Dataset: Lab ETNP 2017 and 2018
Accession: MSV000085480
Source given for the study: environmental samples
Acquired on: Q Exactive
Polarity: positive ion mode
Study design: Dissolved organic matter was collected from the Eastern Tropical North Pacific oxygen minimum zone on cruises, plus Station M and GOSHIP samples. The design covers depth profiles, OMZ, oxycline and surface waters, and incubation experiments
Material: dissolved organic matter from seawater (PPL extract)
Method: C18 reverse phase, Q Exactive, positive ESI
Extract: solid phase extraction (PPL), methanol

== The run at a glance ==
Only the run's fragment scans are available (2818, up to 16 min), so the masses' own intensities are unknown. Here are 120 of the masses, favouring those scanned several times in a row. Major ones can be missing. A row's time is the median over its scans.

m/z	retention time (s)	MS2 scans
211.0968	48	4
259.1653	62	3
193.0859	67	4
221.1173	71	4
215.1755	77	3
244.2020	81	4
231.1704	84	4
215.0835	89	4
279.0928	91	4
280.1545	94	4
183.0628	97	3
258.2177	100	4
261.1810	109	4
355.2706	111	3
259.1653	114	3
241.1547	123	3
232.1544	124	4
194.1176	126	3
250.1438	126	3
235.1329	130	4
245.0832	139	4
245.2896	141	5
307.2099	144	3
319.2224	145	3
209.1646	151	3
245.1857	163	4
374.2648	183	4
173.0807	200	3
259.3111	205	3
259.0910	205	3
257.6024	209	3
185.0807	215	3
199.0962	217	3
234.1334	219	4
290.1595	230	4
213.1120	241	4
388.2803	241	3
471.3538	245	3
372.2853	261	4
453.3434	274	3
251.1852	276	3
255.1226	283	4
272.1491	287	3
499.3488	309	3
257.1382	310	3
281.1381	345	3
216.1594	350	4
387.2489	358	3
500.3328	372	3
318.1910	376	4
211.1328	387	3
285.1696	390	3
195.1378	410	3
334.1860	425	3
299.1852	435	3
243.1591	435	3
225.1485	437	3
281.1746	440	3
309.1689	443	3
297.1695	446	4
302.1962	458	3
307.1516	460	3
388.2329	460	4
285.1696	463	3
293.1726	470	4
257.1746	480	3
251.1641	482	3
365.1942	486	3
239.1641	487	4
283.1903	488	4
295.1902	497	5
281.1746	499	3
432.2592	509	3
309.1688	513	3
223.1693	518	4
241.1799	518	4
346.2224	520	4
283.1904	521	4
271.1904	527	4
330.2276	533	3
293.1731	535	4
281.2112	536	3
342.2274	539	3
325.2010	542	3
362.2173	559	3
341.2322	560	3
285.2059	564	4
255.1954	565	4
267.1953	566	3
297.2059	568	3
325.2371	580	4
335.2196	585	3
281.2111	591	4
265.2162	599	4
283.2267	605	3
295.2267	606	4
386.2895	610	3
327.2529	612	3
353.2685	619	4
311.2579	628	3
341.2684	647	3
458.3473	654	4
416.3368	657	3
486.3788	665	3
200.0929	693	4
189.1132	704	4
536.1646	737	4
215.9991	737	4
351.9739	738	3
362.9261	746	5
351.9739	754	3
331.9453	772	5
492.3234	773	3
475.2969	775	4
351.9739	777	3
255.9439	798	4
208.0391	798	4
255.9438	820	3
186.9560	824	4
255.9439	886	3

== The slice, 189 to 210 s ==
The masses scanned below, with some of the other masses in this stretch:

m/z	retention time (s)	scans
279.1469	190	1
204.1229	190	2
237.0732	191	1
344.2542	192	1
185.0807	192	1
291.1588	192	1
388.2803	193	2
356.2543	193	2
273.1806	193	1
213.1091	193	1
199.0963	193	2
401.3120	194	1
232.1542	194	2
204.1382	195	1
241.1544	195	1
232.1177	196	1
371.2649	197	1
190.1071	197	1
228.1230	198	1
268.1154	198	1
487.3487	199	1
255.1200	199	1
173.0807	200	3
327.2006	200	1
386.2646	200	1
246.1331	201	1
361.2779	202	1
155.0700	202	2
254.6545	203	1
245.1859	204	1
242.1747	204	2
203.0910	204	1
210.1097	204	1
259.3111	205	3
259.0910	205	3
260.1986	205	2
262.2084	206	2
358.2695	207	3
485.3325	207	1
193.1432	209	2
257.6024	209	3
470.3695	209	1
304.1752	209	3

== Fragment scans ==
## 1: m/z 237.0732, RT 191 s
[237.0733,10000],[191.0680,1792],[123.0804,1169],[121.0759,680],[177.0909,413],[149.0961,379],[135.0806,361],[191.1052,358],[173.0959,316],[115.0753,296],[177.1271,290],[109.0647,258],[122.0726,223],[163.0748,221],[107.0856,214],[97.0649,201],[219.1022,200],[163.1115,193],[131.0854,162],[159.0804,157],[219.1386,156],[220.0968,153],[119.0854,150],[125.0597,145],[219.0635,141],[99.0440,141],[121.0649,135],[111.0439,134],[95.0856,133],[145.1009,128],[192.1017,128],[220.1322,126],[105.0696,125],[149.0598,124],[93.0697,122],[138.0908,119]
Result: Mass differences fit CH2O2 to 191.0680. Ion C10H14NaO5+, likely [M+Na]+ of C10H14O5; structure open. Estimated probability 0.88.

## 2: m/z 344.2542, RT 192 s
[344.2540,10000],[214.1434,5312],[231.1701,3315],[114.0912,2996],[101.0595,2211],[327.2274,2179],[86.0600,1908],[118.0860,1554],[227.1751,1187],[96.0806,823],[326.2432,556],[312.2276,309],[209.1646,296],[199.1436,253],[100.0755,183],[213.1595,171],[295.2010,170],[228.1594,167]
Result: Assigned ions: 327.2274 C17H31N2O4+, 231.1701 C11H23N2O3+, 214.1434 C11H20NO3+, 114.0912 C6H12NO+, 101.0595 C5H9O2+, 86.0600 C4H8NO+. Ion C17H34N3O4+, likely [M+H]+ of C17H33N3O4; structure open. Estimated probability 0.99.
Chance of each structure for C17H33N3O4 [M+H]+: NCCCCCC(=O)NCCCCCC(=O)NCCCCC(=O)O (in silico) (0.14); CC(C)C(NC(=O)CCCCCNC(=O)CCCCCN)C(=O)O (in silico) (0.03); other (0.83)

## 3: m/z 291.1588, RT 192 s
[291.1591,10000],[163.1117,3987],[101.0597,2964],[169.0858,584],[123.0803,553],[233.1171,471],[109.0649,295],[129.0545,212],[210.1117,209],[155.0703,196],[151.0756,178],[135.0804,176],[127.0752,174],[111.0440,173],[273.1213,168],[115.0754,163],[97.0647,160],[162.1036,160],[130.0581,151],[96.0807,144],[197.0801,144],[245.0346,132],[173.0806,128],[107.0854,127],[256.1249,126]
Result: Best formula C17H22O4 as [M+H]+; not identified further.

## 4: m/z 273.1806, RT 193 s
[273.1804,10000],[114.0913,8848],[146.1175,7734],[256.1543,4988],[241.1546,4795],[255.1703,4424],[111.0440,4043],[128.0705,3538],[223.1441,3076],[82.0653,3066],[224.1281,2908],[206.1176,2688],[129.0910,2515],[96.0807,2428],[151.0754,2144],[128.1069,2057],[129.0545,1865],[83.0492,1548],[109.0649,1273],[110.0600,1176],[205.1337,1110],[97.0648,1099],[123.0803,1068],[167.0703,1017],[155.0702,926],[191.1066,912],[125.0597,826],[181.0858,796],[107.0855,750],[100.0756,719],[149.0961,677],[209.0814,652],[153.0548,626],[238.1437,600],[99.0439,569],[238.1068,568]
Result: Assigned ions: 256.1543 C13H22NO4+, 255.1703 C13H23N2O3+, 241.1546 C12H21N2O3+, 146.1175 C7H16NO2+, 114.0913 C6H12NO+, 111.0440 C6H7O2+. Ion C13H25N2O4+, likely [M+H]+ of C13H24N2O4; structure open. Estimated probability 0.96.

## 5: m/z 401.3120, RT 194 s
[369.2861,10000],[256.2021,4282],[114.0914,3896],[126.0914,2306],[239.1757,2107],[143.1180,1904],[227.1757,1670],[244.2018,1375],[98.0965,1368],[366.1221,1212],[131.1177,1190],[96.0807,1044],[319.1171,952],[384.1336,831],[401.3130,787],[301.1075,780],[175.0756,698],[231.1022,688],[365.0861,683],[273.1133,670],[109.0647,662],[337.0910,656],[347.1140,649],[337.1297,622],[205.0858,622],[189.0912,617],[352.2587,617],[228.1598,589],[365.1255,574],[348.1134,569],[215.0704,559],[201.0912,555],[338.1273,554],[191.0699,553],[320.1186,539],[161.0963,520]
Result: Mass differences fit CH4O to 369.2861. Ion C20H41N4O4+, likely [M+H]+ of C20H40N4O4; structure open. Estimated probability 0.82.

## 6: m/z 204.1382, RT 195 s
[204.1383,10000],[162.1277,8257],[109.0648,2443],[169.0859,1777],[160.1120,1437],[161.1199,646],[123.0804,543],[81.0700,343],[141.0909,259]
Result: Tentative composition C13H18NO+. Estimated probability 0.81.

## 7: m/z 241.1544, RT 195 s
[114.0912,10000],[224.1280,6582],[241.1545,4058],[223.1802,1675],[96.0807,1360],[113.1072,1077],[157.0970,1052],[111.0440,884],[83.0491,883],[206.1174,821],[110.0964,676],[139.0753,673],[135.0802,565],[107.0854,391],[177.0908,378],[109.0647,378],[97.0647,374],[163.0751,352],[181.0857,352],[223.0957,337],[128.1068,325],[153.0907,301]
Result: Fragments: 224.1280 C12H18NO3+, 114.0912 C6H12NO+, 113.1072 C6H13N2+, 96.0807 C6H10N+. Composition C12H21N2O3+; not identified further. Estimated probability 1.00.

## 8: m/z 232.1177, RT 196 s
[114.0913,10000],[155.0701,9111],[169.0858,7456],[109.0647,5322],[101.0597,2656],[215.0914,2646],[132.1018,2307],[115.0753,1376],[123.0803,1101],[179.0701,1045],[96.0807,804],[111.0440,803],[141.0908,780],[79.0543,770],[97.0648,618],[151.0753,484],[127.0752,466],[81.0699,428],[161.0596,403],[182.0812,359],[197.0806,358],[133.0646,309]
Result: Elutes with scan 1, and together they fit one molecule, C10H14O5, as [M+Na]+ there and [M+NH4]+ here. That would make the ion C10H18NO5+.

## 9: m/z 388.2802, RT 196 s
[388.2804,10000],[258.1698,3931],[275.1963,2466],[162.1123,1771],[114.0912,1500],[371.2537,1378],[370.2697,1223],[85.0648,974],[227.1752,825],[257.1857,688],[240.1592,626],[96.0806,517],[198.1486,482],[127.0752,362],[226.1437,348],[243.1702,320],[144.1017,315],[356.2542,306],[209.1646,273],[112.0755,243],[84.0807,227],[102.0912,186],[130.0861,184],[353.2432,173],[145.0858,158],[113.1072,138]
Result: Ion C19H38N3O5+, likely [M+H]+ of C19H37N3O5; structure open. Estimated probability 0.98.

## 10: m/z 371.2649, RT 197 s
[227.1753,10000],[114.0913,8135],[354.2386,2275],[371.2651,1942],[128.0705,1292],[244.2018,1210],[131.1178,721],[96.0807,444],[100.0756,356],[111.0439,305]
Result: Ion C18H35N4O4+, likely [M+H]+ of C18H34N4O4; structure open. Estimated probability 0.97. Class: Fatty Acyls.
Chance of each structure for C18H34N4O4 [M+H]+: NC(=O)CCCCCNC(=O)CCCCCNC(=O)CCCCC(N)=O (in silico) (0.22); other (0.78)

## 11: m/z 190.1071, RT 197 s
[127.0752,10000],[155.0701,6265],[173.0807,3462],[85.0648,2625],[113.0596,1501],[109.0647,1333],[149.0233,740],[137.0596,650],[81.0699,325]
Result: Assigned ions: 173.0807 C8H13O4+, 155.0701 C8H11O3+, 127.0752 C7H11O2+. Composition C8H16NO4+; not identified further. Estimated probability 1.00.

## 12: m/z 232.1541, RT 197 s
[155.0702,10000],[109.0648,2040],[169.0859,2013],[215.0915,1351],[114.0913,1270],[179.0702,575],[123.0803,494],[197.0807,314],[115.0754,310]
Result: Ion C11H22NO4+, likely [M+NH4]+ of C11H18O4; structure open. Estimated probability 0.94.

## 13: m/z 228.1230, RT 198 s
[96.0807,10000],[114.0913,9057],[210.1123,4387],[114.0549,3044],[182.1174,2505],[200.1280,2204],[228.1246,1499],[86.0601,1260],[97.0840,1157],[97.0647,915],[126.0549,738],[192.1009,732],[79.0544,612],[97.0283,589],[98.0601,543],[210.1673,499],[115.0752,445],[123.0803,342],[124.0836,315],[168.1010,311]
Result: Fragments: 210.1123 C11H16NO3+, 200.1280 C10H18NO3+, 182.1174 C10H16NO2+, 114.0913 C6H12NO+, 114.0549 C5H8NO2+, 96.0807 C6H10N+. Composition C11H18NO4+; not identified further. Estimated probability 1.00. Class: Fatty Acyls.

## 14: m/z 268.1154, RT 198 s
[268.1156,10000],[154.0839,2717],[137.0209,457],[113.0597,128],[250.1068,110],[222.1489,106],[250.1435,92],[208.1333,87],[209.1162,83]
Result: Fragment formulas: 154.0839 C6H13NNaO2+, 137.0209 C5H6NaO3+. Ion C11H19NNaO5+, likely [M+Na]+ of C11H19NO5; structure open. Estimated probability 0.95.

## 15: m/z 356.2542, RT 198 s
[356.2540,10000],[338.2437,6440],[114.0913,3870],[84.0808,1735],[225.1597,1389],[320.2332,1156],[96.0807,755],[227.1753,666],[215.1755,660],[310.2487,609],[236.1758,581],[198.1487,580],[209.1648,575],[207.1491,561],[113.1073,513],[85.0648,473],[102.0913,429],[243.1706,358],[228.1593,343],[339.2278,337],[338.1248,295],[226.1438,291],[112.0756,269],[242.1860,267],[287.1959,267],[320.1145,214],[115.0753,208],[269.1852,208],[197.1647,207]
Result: Fragments: 338.2437 C18H32N3O3+, 114.0913 C6H12NO+. Composition C18H34N3O4+; not identified further. Estimated probability 0.99.

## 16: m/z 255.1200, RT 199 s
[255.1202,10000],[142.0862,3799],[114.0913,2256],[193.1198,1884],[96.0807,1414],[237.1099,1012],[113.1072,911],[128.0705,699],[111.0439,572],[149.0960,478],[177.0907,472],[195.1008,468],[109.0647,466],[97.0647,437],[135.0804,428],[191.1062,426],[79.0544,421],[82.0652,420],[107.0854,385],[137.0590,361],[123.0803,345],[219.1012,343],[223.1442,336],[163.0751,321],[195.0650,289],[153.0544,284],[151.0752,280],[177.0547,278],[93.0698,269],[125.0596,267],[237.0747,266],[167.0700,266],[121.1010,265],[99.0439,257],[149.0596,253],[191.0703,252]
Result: Mass differences fit H2O to 237.1099. Tentative composition C11H20NaO5+. This spectrum alone may not be enough to confirm it.

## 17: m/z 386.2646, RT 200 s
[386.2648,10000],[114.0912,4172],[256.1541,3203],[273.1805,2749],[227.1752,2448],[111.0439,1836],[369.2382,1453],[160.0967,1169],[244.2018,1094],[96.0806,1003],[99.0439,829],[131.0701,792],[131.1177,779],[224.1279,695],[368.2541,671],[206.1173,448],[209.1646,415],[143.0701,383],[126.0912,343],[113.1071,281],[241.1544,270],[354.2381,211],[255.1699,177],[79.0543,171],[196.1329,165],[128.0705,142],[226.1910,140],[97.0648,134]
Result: Fragment formulas: 369.2382 C19H33N2O5+, 273.1805 C13H25N2O4+, 256.1541 C13H22NO4+, 227.1752 C12H23N2O2+, 114.0912 C6H12NO+, 111.0439 C6H7O2+. Ion C19H36N3O5+, likely [M+H]+ of C19H35N3O5; structure open. Estimated probability 0.95.

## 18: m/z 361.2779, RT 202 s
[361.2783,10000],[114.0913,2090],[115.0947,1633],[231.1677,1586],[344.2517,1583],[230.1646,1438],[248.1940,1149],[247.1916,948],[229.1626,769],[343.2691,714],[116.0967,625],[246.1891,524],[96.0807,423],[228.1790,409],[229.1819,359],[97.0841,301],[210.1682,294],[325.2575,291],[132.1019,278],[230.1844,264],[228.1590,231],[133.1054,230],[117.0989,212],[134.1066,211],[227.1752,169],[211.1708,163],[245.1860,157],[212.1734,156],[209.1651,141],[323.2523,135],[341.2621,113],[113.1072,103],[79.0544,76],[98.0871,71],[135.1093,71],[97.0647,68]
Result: Mass differences fit NH3 to 344.2517, 2 H2O to 325.2575. Small ions: 132.1019 C6H14NO2+, 114.0913 C6H12NO+, 96.0807 C6H10N+.

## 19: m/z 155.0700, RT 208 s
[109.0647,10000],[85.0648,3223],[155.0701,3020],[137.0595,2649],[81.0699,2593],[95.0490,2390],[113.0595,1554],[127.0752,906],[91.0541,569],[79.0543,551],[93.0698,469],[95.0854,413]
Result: Peaks explained: 109.0647 C7H9O+, 85.0648 C5H9O+. Composition C8H11O3+; not identified further. Estimated probability 0.99.

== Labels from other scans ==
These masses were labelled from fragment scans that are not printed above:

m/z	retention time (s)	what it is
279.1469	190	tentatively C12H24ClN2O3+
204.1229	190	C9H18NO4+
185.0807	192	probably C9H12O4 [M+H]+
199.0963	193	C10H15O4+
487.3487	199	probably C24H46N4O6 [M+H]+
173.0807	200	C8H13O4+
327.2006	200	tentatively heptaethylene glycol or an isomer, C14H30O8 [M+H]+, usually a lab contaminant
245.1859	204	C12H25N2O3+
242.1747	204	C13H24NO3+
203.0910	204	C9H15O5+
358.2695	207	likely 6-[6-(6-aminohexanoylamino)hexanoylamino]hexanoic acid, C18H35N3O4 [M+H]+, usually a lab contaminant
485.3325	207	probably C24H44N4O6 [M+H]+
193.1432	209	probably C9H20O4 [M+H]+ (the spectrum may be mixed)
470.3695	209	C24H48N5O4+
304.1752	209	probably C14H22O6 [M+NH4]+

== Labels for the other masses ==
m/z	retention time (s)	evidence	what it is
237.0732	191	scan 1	probably C10H14O5 [M+Na]+
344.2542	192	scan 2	probably C17H33N3O4 [M+H]+
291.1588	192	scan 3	probably C17H22O4 [M+H]+
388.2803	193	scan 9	probably C19H37N3O5 [M+H]+
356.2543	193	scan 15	C18H34N3O4+
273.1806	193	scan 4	probably C13H24N2O4 [M+H]+
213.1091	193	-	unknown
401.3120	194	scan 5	probably C20H40N4O4 [M+H]+
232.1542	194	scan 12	probably C11H18O4 [M+NH4]+
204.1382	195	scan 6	tentatively C13H18NO+
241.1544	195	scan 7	C12H21N2O3+
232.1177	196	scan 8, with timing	probably [M+NH4]+ of the molecule that gives 237.0732 (C10H14O5)
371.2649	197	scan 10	probably C18H34N4O4 [M+H]+
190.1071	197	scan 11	C8H16NO4+
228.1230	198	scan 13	C11H18NO4+
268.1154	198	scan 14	probably C11H19NO5 [M+Na]+
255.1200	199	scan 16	tentatively C11H20NaO5+
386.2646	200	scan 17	probably C19H35N3O5 [M+H]+
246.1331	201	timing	probably [M+H]+ of the molecule that gives 268.1154 (C11H19NO5)
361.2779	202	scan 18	unknown
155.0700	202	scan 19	C8H11O3+
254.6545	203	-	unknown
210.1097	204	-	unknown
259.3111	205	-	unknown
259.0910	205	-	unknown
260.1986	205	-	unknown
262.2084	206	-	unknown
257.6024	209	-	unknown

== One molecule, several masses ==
- At 191 s, 2 masses probably come from one molecule, C10H14O5: 237.0732 [M+Na]+ and 232.1177 [M+NH4]+.
- At 198 s, 2 masses probably come from one molecule, C11H19NO5: 268.1154 [M+Na]+ and 246.1331 [M+H]+.